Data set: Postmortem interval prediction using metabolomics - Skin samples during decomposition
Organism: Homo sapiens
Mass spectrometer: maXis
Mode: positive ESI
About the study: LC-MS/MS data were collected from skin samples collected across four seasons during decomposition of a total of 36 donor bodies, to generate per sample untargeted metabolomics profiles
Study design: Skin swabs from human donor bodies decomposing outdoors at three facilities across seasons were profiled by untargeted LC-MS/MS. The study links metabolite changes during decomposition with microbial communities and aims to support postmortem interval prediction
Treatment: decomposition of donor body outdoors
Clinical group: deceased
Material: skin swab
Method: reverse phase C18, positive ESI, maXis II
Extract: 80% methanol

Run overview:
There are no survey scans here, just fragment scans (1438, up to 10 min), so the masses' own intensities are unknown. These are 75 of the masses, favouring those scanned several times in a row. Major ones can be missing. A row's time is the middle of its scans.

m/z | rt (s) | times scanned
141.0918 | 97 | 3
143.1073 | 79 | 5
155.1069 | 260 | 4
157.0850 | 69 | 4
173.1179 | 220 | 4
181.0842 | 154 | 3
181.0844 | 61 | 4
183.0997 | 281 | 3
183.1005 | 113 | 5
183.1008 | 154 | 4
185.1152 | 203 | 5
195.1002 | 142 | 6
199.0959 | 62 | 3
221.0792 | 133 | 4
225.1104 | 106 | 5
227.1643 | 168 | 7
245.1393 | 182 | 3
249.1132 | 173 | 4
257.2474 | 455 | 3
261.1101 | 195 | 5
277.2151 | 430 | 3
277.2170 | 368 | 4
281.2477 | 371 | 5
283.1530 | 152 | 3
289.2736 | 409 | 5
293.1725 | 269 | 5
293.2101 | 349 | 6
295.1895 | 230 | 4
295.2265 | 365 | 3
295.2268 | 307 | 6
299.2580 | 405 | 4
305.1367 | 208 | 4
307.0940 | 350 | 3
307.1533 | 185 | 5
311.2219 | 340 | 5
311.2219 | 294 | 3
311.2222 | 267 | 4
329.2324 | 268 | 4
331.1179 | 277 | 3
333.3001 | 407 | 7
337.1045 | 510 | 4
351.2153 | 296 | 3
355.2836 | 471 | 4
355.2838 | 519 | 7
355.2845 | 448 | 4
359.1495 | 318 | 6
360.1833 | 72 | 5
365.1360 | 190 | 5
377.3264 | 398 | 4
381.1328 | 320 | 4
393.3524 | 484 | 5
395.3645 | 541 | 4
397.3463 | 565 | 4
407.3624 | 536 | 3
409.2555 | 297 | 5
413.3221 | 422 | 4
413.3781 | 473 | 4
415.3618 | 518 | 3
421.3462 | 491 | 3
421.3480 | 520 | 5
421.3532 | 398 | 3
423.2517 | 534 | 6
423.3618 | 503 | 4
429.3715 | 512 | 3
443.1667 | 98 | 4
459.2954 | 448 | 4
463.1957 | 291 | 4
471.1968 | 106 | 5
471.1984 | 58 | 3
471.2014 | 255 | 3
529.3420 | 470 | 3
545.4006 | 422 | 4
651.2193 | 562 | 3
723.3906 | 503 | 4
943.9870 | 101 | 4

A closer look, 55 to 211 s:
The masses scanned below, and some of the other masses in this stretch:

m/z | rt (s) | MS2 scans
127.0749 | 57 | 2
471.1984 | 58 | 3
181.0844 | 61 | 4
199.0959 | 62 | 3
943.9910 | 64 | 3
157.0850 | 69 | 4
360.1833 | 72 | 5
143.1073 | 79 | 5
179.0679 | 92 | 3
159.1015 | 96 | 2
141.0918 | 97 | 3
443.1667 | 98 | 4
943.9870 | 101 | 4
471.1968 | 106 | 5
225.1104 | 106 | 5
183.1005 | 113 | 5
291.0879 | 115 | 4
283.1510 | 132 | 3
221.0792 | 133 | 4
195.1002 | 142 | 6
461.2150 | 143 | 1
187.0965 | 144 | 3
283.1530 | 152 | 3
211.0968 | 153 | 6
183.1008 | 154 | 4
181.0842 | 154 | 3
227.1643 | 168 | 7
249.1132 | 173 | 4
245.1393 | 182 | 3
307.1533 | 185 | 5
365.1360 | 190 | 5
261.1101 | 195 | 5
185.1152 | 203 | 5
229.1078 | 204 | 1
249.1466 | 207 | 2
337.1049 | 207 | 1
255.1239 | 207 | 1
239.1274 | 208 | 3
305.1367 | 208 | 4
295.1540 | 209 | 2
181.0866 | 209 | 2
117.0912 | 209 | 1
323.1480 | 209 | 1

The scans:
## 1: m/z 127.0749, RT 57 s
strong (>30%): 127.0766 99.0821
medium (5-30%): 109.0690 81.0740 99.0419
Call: Likely formula C7H10O2 ([M+H]+, ion C7H11O2+). Estimated probability 0.91.
Peaks:
99.0821 C6H11O+ (loss of CO)
127.0766 C7H11O2+ (precursor)
Ranked candidates for C7H10O2 [M+H]+:
3-ethyl-4-methyl-3H-furan-2-one, CCC1C(=O)OC=C1C (0.15)
4-hydroxy-2,3-dimethylcyclopent-3-en-1-one, CC1=C(O)CC(=O)C1C (0.07)
3-Methyl-1,2-cyclohexanedione, CC1CCCC(=O)C1=O (0.05)
not listed (0.73)

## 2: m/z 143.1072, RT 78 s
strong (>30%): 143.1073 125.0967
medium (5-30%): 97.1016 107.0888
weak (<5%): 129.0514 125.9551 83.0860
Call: Likely formula C8H14O2 ([M+H]+, ion C8H15O2+). Estimated probability 0.97.
Peaks:
83.0860 C6H11+ (loss of C2H4O2)
97.1016 C7H13+ (loss of CH2O2)
125.0967 C8H13O+ (loss of H2O)
143.1073 C8H15O2+ (precursor)
Ranked candidates for C8H14O2 [M+H]+:
CCCC1CCCC(=O)O1 (0.21)
gamma-Octanolactone, CCCCC1CCC(=O)O1 (0.12)
not listed (0.67)

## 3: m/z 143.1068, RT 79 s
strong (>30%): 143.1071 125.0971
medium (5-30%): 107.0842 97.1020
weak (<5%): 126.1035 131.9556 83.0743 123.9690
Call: Likely formula C8H14O2 ([M+H]+, ion C8H15O2+). Estimated probability 0.96.
Peaks:
97.1020 C7H13+ (loss of CH2O2)
107.0842 C8H11+ (loss of 2 H2O)
125.0971 C8H13O+ (loss of H2O)
143.1071 C8H15O2+ (precursor)
Ranked candidates for C8H14O2 [M+H]+:
CCCC1CCCC(=O)O1 (0.21)
gamma-Octanolactone, CCCCC1CCC(=O)O1 (0.12)
not listed (0.67)

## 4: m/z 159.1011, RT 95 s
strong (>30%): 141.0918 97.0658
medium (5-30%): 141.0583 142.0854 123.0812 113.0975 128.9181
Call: Likely formula C8H14O3 ([M+H]+, ion C8H15O3+). Estimated probability 0.95.
Peaks:
97.0658 C6H9O+ (loss of C2H6O2)
113.0975 C7H13O+ (loss of CH2O2)
123.0812 C8H11O+ (loss of 2 H2O)
141.0918 C8H13O2+ (loss of H2O)

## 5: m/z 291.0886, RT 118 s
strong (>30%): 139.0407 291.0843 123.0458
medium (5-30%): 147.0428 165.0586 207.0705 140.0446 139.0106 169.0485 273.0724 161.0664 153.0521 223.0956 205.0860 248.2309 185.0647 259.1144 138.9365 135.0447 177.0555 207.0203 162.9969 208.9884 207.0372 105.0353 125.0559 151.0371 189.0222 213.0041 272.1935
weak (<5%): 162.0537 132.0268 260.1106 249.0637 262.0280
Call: [M+H]+ of C15H14O6; a weak lead is epicatechin, Oc1cc(O)c2c(c1)OC(c1ccc(O)c(O)c1)C(O)C2 or something close to it. Estimated probability 0.55.
Peaks:
105.0353 C7H5O+
123.0458 C7H7O2+
135.0447 C8H7O2+
139.0407 C7H7O3+
147.0428 C9H7O2+
169.0485 C8H9O4+
177.0555 C10H9O3+
205.0860 C12H13O3+ (loss of C3H2O3)
291.0843 C15H15O6+ (precursor)
Ranked candidates for C15H14O6 [M+H]+:
epicatechin, Oc1cc(O)c2c(c1)OC(c1ccc(O)c(O)c1)C(O)C2 (0.34)
2-(2,3-dihydroxyphenyl)-3,4-dihydro-2H-chromene-3,5,7-triol, Oc1cc(O)c2c(c1)OC(c1cccc(O)c1O)C(O)C2 (0.04)
not listed (0.62)

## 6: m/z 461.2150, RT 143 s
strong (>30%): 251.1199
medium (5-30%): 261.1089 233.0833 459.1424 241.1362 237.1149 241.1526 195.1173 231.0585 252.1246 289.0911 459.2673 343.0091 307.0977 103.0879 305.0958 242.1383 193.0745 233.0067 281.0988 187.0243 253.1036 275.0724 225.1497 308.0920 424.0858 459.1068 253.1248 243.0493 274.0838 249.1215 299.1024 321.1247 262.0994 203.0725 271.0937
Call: Low-mass fragments fit 103.0879 C4H11N2O+. Formula candidates: C19H30N6NaO6+, score 0.25. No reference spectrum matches.

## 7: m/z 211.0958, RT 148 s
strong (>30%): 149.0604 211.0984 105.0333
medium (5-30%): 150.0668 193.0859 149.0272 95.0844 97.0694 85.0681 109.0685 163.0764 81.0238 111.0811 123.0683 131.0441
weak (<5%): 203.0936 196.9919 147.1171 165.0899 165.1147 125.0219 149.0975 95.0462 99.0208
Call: Composition C11H15O4+; not identified further. Estimated probability 1.00. Class: Benzene and substituted derivatives.
Peaks:
95.0844 C7H11+
105.0333 C7H5O+
111.0811 C7H11O+
125.0219 C6H5O3+ (loss of C5H10O)
149.0604 C9H9O2+ (loss of C2H6O2)
149.0975 C10H13O+ (loss of CH2O3)
163.0764 C10H11O2+ (loss of CH4O2)
165.0899 C10H13O2+ (loss of CH2O2)
193.0859 C11H13O3+ (loss of H2O)
211.0984 C11H15O4+ (precursor)

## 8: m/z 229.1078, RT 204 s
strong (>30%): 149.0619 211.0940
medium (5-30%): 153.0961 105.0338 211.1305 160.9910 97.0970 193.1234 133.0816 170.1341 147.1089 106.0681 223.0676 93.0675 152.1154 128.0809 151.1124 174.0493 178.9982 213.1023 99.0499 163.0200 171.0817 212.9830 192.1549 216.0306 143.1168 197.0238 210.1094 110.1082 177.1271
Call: Best ion formula, uncertain: C11H17O5+. Another ion of the same compound would help confirm this. Some main peaks are unassigned, so the spectrum may be mixed.

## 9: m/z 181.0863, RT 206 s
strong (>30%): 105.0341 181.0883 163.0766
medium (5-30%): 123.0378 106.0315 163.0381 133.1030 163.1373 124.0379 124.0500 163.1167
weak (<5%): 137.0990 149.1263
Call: Likely formula C10H12O3 ([M+H]+, ion C10H13O3+). This scan alone may not settle the call. Estimated probability 0.92.
Peaks:
105.0341 C7H5O+ (loss of C3H8O2)
163.0766 C10H11O2+ (loss of H2O)
Ranked candidates for C10H12O3 [M+H]+:
3-hydroxypropyl benzoate, O=C(OCCCO)c1ccccc1 (0.27)
2-hydroxypropyl benzoate, CC(O)COC(=O)c1ccccc1 (0.12)
not listed (0.61)

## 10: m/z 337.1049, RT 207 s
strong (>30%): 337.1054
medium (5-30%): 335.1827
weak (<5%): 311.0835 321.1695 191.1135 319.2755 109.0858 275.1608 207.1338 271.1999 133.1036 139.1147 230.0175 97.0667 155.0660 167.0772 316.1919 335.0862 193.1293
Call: Best ion formula, uncertain: C18H18NaO5+. Another ion of the same compound would help confirm this.

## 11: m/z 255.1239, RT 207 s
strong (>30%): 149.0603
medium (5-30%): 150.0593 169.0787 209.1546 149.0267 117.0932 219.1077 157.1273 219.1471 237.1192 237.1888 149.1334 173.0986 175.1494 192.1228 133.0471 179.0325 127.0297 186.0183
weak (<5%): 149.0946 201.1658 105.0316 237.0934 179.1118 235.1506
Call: Best ion formula, uncertain: C13H19O5+. This scan alone may not settle the call. Estimated probability 0.78.
Peaks:
149.0603 C9H9O2+
149.0946 C10H13O+
149.1334 C11H17+

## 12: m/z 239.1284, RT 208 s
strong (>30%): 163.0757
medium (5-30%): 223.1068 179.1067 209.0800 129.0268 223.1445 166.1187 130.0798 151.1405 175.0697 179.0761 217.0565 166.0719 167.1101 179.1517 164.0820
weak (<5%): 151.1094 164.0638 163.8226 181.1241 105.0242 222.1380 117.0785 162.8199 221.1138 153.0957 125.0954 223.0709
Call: Best ion formula, uncertain: C13H19O4+. Estimated probability 0.58.
Peaks:
125.0954 C8H13O+
163.0757 C10H11O2+ (loss of C3H8O2)
179.1067 C11H15O2+ (loss of C2H4O2)
181.1241 C11H17O2+ (loss of C2H2O2)
209.0800 C11H13O4+ (loss of C2H6)

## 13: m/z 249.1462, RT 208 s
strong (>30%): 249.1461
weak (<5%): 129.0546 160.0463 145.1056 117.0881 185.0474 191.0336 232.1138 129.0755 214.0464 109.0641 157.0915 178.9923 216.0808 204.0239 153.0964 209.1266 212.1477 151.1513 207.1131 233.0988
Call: Best ion formula, uncertain: C15H21O3+. This scan alone may not settle the call.

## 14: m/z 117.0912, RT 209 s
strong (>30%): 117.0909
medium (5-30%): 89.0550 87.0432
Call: Composition C6H13O2+; not identified further. This scan alone may not settle the call.

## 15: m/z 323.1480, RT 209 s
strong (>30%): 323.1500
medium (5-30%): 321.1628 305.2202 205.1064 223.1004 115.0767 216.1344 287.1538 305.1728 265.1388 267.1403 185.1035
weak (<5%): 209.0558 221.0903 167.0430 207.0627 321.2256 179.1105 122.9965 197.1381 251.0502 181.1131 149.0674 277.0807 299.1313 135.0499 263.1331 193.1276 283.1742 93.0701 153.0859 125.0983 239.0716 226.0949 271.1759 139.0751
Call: Best ion formula, uncertain: C17H23O6+. The call may need more than this one scan.

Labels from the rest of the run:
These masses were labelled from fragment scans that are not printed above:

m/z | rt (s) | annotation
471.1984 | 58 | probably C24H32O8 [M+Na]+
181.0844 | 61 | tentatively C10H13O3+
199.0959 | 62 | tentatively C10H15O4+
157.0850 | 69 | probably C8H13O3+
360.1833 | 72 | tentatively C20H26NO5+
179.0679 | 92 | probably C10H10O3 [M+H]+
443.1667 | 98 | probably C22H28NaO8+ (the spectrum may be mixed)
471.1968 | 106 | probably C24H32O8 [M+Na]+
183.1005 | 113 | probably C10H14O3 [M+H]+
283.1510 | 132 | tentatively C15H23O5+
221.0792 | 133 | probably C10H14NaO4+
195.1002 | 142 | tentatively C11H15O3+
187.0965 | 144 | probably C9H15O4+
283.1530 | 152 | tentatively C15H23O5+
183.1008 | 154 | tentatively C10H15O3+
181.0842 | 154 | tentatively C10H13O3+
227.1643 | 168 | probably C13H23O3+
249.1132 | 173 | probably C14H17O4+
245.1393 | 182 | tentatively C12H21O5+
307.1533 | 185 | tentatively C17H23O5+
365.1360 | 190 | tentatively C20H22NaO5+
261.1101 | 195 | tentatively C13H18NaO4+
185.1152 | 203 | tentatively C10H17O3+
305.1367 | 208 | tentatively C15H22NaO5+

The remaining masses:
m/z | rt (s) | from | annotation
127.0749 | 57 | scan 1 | probably C7H10O2 [M+H]+
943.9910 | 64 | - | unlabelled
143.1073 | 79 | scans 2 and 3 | probably C8H14O2 [M+H]+
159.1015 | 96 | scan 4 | probably C8H14O3 [M+H]+
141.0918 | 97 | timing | probably [M+H-H2O]+ of the molecule that gives 159.1015 (C8H14O3)
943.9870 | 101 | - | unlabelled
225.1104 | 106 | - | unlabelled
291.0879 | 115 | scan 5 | tentatively epicatechin or an isomer, C15H14O6 [M+H]+
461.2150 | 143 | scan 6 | unlabelled
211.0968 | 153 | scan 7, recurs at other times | C11H15O4+ (perhaps background, or a peak's tail)
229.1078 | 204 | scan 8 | tentatively C11H17O5+ (the spectrum may be mixed)
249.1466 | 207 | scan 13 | tentatively C15H21O3+
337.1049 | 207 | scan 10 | tentatively C18H18NaO5+
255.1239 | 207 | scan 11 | tentatively C13H19O5+
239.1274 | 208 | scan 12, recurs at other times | tentatively C13H19O4+ (perhaps background, or a peak's tail)
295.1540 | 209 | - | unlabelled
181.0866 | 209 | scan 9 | probably C10H12O3 [M+H]+
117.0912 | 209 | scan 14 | probably C6H13O2+
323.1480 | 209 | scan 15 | tentatively C17H23O6+

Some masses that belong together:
- At 96 s, 2 masses probably come from one molecule, C8H14O3: 159.1015 [M+H]+ and 141.0918 [M+H-H2O]+.